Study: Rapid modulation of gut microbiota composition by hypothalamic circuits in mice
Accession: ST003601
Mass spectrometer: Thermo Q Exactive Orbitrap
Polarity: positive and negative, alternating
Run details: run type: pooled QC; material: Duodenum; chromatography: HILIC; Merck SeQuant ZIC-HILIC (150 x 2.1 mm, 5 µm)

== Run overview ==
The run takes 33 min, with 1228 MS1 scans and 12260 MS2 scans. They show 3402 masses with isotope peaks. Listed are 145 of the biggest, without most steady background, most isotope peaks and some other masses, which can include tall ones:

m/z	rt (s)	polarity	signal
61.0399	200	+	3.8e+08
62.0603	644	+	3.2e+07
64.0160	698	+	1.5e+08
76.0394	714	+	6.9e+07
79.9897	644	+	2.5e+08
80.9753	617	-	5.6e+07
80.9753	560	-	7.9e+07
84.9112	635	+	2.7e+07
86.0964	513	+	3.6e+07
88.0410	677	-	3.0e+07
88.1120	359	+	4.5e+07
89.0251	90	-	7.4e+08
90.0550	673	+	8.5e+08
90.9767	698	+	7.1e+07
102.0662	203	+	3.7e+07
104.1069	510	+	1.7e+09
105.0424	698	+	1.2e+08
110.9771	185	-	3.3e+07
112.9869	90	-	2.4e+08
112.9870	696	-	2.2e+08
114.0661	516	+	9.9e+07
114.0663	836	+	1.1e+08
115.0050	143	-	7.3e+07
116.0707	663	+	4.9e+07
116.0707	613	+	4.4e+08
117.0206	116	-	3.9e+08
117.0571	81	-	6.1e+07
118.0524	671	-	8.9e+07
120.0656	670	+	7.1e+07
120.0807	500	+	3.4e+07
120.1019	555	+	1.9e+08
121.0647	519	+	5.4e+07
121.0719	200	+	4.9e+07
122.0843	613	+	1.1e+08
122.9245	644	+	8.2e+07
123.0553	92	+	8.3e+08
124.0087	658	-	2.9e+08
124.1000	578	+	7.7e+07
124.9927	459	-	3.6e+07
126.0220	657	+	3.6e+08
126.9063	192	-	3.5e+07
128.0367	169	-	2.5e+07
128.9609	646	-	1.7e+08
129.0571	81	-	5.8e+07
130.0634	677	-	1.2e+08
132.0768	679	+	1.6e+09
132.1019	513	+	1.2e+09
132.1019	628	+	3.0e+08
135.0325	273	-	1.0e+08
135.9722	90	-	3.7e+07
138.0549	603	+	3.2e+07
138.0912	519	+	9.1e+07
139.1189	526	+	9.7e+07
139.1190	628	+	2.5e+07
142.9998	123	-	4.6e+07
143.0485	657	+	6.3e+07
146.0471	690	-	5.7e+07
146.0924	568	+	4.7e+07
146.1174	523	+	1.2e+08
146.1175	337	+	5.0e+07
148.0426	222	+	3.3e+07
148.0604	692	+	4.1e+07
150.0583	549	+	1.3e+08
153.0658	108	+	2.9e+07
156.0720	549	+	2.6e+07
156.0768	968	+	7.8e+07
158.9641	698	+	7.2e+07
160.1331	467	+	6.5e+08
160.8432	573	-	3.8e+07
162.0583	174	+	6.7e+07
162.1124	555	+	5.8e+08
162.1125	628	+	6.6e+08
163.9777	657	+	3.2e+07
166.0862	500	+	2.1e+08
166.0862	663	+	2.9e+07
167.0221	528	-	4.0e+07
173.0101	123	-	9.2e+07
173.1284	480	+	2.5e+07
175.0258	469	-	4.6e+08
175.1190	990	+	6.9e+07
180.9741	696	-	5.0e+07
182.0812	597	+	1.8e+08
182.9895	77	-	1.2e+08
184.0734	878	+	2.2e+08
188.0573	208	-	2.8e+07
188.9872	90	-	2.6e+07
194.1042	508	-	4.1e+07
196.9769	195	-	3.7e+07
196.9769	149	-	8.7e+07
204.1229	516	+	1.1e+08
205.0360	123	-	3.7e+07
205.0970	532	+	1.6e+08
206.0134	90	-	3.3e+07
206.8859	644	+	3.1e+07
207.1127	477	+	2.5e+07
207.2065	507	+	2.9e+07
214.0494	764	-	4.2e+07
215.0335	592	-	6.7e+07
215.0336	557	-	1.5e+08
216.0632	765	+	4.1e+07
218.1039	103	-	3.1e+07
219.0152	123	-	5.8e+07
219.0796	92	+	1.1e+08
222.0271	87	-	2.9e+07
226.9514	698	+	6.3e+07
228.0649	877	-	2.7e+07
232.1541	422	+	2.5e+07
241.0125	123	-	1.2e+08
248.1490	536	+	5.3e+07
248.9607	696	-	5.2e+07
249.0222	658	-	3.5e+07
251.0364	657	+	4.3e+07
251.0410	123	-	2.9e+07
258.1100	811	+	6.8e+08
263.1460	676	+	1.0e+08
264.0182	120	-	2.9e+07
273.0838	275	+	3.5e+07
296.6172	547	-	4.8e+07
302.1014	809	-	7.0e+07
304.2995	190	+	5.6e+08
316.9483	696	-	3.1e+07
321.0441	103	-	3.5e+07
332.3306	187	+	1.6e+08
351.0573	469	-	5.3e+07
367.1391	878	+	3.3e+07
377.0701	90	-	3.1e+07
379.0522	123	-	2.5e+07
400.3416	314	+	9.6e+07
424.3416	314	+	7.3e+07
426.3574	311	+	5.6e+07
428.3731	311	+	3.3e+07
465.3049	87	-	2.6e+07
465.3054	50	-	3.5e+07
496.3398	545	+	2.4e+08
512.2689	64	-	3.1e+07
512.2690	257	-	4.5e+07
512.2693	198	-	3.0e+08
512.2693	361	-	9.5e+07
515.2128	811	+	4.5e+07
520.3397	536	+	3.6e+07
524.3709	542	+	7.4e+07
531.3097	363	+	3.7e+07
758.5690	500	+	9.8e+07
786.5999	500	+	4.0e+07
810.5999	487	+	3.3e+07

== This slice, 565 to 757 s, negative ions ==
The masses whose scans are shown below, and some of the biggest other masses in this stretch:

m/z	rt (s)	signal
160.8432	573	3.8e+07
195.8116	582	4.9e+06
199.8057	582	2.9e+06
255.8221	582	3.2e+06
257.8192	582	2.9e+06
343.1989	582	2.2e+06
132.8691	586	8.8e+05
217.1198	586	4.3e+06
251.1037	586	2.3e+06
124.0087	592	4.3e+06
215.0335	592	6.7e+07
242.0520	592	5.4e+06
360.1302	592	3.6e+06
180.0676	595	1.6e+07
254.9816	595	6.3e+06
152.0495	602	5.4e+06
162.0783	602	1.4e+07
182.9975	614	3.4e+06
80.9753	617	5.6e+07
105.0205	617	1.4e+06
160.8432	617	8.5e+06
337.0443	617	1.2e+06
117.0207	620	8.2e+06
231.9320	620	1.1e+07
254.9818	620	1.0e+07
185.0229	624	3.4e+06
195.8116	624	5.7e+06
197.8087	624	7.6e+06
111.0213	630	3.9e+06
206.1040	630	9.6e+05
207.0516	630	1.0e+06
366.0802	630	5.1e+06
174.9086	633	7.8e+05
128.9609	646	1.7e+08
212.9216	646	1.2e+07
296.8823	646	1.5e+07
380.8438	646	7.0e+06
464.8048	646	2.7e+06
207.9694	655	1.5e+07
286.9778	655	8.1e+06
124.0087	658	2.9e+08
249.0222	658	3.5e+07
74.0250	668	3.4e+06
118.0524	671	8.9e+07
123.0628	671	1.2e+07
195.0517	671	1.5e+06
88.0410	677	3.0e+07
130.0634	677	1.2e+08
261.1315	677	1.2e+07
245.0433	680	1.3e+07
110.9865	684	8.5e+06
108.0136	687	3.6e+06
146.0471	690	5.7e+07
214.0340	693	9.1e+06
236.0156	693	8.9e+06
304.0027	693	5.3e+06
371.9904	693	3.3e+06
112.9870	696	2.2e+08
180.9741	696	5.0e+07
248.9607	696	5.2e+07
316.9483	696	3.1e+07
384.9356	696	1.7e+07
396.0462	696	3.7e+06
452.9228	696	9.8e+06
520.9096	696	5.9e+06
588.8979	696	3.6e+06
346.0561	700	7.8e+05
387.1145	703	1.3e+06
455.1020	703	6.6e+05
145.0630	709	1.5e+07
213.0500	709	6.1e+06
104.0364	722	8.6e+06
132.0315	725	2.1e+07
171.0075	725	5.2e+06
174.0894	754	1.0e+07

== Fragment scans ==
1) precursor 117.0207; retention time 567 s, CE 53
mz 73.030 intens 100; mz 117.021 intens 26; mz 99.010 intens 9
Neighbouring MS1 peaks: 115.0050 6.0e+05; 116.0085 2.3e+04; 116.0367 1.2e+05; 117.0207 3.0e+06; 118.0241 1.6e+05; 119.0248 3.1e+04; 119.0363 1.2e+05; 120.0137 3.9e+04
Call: Best ion formula, uncertain: C5HN4-. This ion alone may not settle the call.

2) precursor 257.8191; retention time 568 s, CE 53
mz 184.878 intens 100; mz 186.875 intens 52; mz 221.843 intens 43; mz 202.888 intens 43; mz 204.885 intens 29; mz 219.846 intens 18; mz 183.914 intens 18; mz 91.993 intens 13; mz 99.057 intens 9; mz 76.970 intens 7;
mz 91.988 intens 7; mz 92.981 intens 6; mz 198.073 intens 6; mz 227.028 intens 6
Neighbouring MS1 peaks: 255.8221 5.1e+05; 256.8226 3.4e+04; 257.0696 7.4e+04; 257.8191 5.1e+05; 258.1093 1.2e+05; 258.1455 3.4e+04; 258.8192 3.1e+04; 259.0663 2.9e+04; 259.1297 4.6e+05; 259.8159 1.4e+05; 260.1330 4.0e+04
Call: Likely inorganic or metal-containing ion. Confidence 0.80.

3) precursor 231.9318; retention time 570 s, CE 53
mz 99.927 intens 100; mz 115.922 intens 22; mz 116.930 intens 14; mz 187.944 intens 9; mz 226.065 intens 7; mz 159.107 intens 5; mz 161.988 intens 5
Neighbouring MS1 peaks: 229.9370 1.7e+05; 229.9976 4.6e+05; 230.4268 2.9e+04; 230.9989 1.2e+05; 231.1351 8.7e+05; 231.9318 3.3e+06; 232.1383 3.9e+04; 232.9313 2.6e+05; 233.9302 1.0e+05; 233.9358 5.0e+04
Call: Likely inorganic or metal-containing ion. Confidence 0.80.

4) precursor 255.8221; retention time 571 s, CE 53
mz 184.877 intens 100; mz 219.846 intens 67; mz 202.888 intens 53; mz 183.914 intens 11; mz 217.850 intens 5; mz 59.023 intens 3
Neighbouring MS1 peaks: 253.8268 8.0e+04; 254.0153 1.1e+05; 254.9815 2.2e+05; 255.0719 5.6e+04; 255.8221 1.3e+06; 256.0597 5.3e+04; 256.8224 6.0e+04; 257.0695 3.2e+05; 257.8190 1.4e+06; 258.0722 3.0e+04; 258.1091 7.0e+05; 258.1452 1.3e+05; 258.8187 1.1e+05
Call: Likely inorganic or metal-containing ion. Confidence 0.80.

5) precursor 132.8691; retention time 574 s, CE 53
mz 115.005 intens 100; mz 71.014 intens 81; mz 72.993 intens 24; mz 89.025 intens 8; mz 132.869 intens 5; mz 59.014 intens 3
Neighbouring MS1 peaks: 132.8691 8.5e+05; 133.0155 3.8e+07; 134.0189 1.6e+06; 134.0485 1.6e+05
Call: No confident formula. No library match. The spectrum may be mixed.

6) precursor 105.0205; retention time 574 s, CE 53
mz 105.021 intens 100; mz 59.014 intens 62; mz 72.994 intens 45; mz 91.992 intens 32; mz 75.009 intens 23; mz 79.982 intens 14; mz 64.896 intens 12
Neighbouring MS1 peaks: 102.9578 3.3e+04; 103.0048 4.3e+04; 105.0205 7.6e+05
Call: Precursor loses CH2O to 75.009, CH4O to 72.994, CH2O2 to 59.014. Fragments with one fitting formula: 75.009 C2H3O3-, 72.994 C2HO3-, 59.014 C2H3O2-. No confident formula. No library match.

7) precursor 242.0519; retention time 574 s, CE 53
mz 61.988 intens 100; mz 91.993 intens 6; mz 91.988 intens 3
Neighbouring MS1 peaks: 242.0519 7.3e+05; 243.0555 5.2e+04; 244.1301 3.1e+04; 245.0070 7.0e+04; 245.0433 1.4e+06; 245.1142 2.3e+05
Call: Precursor loses C6H12O6 to 61.988. Ranked ion formulas (unconfirmed): C6H12NO9-, score 0.73. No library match.

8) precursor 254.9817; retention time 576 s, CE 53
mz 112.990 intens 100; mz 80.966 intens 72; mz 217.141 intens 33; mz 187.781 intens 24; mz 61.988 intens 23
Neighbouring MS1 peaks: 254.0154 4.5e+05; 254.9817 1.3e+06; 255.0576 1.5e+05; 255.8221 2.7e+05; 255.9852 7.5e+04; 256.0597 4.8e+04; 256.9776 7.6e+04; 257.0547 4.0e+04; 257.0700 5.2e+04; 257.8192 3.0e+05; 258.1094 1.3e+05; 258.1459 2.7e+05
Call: Best ion formula, uncertain: C6H7O9S-. This scan alone may not settle the call.

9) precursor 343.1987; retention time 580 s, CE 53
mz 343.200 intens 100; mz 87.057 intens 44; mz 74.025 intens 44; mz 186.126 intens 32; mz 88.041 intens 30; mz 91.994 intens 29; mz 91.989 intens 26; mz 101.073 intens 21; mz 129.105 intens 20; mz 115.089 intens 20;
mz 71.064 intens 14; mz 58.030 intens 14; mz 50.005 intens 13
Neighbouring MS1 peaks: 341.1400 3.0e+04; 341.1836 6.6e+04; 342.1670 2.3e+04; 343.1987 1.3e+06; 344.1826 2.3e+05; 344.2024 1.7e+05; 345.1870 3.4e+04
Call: Ion C15H27N4O5-, likely [M-H]- of C15H28N4O5; structure open. Confidence 0.86.
Chance of each structure for C15H28N4O5 [M-H]-:
- CC(C)CC(N)C(=O)NC(C)C(=O)NC(C)C(=O)NC(C)C(=O)O: 17%
- something else: 83%
Peaks:
- m/z 50.005 C3N-
- m/z 58.030 C2H4NO-
- m/z 74.025 C2H4NO2-
- m/z 87.057 C3H7N2O-
- m/z 88.041 C3H6NO2-
- m/z 101.073 C4H9N2O-
- m/z 186.126 C8H16N3O2-
- m/z 343.200 precursor

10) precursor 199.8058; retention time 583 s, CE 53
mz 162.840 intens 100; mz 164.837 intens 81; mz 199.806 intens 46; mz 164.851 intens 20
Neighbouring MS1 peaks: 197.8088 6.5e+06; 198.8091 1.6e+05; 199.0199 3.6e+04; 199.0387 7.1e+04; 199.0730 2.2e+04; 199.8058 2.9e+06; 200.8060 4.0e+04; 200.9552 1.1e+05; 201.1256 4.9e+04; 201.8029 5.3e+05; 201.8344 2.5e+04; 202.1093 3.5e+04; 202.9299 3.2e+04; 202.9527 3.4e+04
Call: Likely inorganic or metal-containing ion. Confidence 0.80.

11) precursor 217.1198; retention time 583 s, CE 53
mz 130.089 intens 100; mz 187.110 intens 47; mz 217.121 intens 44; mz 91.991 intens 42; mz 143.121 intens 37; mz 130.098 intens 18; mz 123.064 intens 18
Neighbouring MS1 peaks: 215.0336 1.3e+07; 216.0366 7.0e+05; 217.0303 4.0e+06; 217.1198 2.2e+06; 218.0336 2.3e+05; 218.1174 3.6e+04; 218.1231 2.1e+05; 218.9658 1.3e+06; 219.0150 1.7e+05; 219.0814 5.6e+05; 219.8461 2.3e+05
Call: Best ion formula, uncertain: C9H17N2O4-. This scan alone may not settle the call. Much of the strong signal is not assigned to this ion. The spectrum may be mixed.

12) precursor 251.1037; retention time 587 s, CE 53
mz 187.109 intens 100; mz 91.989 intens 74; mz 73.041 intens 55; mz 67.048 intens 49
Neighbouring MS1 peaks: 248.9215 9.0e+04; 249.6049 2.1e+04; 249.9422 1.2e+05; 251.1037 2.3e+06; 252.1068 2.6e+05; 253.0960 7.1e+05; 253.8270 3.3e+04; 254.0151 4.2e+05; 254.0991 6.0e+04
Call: Best ion formula, uncertain: C12H15N2O4-. This scan alone may not settle the call.

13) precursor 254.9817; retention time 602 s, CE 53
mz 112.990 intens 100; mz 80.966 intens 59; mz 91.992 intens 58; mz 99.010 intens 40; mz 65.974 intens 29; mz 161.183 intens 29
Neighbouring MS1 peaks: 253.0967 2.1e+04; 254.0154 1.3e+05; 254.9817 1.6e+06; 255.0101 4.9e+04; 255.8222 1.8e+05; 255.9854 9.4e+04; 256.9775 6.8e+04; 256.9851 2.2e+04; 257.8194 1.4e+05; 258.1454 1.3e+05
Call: Likely inorganic or metal-containing ion. This scan alone may not settle the call. Confidence 0.78.

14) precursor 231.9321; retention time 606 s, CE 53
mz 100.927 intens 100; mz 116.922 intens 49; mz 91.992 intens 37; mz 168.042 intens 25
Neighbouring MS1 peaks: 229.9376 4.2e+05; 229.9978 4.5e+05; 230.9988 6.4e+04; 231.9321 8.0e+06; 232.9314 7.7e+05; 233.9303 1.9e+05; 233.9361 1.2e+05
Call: Likely inorganic or metal-containing ion. Confidence 0.65.

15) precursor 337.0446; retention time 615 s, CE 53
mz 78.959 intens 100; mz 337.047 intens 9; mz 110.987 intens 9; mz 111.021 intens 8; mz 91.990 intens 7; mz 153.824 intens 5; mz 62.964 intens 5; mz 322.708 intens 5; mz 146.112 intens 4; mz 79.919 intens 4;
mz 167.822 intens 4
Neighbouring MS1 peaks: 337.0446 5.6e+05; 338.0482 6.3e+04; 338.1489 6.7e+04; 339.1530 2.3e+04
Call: Ion C10H14N2O9P-, likely [M-H]- of C10H15N2O9P; structure open. Confidence 0.97. Likely class: Pyrimidine nucleotides.
Chance of each structure for C10H15N2O9P [M-H]-:
- COP(=O)(O)OCC1OC(n2ccc(=O)[nH]c2=O)C(O)C1O: 48%
- COP(=O)(O)OC1C(CO)OC(n2ccc(=O)[nH]c2=O)C1O: 3%
- something else: 49%
Peaks:
- m/z 78.959 O3P-
- m/z 111.021 C2H8O3P-
- m/z 337.047 precursor

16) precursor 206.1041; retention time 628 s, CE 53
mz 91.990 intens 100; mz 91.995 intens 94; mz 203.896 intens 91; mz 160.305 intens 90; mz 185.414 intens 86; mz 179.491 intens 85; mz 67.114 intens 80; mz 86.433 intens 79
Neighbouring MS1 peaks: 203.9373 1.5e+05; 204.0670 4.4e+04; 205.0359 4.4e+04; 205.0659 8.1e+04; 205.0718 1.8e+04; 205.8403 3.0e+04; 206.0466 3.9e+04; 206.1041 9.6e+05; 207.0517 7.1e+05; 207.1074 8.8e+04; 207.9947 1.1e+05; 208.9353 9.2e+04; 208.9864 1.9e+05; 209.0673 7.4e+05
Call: Best ion formula, uncertain: C8H16NO5-. This scan alone may not settle the call. Much of the strong signal is not assigned to this ion.

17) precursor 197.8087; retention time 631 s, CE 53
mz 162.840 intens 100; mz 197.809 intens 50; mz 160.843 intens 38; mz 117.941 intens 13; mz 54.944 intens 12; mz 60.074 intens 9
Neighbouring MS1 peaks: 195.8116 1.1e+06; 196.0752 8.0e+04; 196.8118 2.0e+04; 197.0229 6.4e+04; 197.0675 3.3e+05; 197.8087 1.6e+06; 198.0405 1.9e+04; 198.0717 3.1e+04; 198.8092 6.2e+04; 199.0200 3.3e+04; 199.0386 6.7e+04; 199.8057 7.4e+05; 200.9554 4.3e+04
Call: Likely inorganic or metal-containing ion. Confidence 0.65.

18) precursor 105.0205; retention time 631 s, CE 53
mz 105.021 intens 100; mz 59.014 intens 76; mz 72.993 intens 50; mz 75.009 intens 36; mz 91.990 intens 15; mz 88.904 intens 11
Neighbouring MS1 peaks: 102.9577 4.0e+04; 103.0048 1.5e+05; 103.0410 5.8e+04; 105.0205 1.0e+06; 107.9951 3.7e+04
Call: Precursor loses CH2O to 75.009, CH4O to 72.993. Fragments with one fitting formula: 75.009 C2H3O3-, 72.993 C2HO3-, 59.014 C2H3O2-. No confident formula. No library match.

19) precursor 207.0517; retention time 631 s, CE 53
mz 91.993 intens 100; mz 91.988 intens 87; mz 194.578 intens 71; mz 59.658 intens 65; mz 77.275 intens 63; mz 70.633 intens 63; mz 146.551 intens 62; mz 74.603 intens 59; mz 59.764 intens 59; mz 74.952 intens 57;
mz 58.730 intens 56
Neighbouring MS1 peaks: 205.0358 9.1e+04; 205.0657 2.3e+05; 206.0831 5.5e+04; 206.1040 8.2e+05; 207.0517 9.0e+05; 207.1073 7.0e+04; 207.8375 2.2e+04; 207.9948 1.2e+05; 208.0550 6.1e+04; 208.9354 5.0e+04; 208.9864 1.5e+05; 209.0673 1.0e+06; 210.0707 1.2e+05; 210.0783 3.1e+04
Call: Best ion formula, uncertain: C7H11O7-. This scan alone may not settle the call. Much of the strong signal is not assigned to this ion.

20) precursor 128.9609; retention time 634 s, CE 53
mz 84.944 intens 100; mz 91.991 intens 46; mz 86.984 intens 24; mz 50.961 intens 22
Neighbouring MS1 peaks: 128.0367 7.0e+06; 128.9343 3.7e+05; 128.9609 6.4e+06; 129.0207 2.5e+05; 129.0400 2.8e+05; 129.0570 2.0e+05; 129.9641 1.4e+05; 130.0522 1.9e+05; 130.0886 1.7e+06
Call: Likely inorganic or metal-containing ion. This scan alone may not settle the call. Confidence 0.78.

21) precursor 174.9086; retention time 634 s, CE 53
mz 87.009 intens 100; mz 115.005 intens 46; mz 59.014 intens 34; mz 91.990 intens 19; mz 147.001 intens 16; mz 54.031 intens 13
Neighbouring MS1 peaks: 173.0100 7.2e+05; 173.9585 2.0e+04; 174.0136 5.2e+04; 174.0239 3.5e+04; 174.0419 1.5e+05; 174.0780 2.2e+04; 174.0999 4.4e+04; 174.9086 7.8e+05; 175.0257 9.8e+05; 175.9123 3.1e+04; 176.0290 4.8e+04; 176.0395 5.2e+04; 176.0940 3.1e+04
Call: No confident formula. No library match. The spectrum may be mixed.

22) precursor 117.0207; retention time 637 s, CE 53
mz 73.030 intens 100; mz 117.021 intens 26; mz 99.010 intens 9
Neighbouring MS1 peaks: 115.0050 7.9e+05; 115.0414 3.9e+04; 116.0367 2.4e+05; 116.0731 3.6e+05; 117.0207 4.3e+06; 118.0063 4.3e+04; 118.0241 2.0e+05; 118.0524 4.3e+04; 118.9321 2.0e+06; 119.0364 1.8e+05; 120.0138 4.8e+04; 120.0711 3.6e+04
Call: Ion formula C5HN4-; adduct and structure open. This ion alone may not settle the call.

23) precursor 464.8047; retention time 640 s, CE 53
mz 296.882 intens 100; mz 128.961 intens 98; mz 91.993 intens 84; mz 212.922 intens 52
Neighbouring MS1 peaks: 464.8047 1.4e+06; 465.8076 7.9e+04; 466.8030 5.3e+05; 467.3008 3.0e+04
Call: Likely inorganic or metal-containing ion. Confidence 0.80.

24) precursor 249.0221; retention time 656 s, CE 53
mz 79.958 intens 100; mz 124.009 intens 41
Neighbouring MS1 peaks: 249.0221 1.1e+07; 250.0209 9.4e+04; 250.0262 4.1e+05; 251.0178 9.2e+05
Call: Ion formula C4H13N2O6S2-; adduct and structure open. Confidence 0.95. Likely class: Organic sulfonic acids and derivatives.

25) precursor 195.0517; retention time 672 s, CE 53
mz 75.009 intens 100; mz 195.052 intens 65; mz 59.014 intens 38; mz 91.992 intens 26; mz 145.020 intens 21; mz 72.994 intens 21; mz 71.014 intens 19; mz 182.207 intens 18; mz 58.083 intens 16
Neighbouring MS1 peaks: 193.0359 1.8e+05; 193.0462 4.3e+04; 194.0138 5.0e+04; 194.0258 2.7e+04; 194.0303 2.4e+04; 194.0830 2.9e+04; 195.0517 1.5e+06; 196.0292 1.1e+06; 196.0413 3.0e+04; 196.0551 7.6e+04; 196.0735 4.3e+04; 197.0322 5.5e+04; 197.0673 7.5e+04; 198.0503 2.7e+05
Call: Ion formula C6H11O7-; adduct and structure open. Confidence 0.92.
Peaks:
- m/z 59.014 C2H3O2-
- m/z 71.014 C3H3O2-
- m/z 72.994 C2HO3-
- m/z 75.009 C2H3O3-
- m/z 195.052 precursor

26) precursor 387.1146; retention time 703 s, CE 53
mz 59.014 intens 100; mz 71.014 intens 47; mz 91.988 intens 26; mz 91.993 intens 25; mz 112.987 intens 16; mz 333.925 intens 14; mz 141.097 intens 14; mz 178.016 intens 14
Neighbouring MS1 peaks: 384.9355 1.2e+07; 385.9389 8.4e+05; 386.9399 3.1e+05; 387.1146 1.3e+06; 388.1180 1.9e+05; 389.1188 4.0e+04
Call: Ion formula C13H23O13-; adduct and structure open. Confidence 0.94.
Peaks:
- m/z 59.014 C2H3O2-
- m/z 71.014 C3H3O2-
- m/z 112.987 C4HO4-

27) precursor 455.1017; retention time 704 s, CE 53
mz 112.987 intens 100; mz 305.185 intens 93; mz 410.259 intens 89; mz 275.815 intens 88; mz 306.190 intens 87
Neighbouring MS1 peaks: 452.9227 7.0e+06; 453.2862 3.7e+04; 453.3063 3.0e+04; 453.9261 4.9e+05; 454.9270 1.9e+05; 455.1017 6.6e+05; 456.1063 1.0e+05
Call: Best ion formula, uncertain: C14H24NaO15-. This ion alone may not settle the call. Much of the strong signal is not assigned to this ion.

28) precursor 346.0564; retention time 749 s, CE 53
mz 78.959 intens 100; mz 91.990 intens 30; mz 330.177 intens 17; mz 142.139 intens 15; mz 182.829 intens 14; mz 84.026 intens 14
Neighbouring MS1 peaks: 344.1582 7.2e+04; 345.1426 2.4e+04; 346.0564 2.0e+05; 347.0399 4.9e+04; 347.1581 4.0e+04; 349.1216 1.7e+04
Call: Ion formula C10H13N5O7P-; adduct and structure open. This scan alone may not settle the call. Confidence 0.93.
Peaks:
- m/z 78.959 O3P-

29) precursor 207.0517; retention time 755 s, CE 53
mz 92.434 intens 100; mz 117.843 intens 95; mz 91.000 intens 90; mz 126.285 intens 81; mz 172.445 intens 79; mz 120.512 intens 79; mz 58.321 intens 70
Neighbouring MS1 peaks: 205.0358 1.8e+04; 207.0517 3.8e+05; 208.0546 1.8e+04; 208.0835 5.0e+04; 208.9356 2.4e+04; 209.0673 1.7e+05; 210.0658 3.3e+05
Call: Best ion formula, uncertain: C7H11O7-. This scan alone may not settle the call. Much of the strong signal is not assigned to this ion.

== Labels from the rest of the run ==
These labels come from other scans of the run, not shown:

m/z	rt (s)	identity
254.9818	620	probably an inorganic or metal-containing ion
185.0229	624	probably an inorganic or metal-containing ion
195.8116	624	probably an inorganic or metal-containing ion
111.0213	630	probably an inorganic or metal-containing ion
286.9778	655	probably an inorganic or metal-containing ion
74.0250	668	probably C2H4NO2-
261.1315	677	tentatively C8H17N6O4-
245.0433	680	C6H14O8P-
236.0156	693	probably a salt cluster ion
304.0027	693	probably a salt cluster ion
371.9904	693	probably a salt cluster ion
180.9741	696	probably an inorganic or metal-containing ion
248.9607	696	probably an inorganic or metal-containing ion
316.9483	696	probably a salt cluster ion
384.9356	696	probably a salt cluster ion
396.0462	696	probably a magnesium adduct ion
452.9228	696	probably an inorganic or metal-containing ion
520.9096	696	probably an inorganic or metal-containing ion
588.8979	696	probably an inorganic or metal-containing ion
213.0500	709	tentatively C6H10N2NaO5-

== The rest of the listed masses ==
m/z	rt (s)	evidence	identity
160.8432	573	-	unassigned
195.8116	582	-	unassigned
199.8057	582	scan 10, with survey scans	probably an isotope peak of 197.8087
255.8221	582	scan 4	probably an inorganic or metal-containing ion
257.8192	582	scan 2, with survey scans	probably an isotope peak of 255.8221
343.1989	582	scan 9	probably C15H28N4O5 [M-H]-
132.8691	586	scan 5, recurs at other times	unassigned (perhaps background, or a peak's tail)
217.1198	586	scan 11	tentatively C9H17N2O4- (the spectrum may be mixed)
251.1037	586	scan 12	tentatively C12H15N2O4-
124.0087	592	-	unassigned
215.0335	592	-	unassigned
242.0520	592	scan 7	unassigned
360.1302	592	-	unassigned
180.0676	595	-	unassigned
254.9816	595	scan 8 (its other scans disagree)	tentatively C6H7O9S-
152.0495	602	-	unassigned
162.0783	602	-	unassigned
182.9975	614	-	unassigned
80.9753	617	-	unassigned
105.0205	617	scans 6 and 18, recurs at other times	unassigned (perhaps background, or a peak's tail)
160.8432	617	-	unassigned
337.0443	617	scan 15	probably C10H15N2O9P [M-H]-
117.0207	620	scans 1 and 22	tentatively C5HN4-
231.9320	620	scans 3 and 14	probably an inorganic or metal-containing ion
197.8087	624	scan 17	probably an inorganic or metal-containing ion
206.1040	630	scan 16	tentatively C8H16NO5- (the spectrum may be mixed)
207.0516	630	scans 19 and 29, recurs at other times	tentatively C7H11O7- (the spectrum may be mixed) (perhaps background, or a peak's tail)
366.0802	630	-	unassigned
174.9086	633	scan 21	unassigned
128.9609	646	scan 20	probably an inorganic or metal-containing ion
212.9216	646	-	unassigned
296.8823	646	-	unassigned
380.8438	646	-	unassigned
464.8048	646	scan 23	probably an inorganic or metal-containing ion
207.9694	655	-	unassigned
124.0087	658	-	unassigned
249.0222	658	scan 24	C4H13N2O6S2-
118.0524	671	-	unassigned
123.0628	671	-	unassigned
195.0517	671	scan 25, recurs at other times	C6H11O7- (perhaps background, or a peak's tail)
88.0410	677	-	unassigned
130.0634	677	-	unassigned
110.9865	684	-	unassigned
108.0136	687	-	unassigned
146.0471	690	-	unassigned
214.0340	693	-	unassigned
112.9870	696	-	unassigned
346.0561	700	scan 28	probably C10H13N5O7P-
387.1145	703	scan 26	C13H23O13-
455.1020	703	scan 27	tentatively C14H24NaO15- (the spectrum may be mixed)
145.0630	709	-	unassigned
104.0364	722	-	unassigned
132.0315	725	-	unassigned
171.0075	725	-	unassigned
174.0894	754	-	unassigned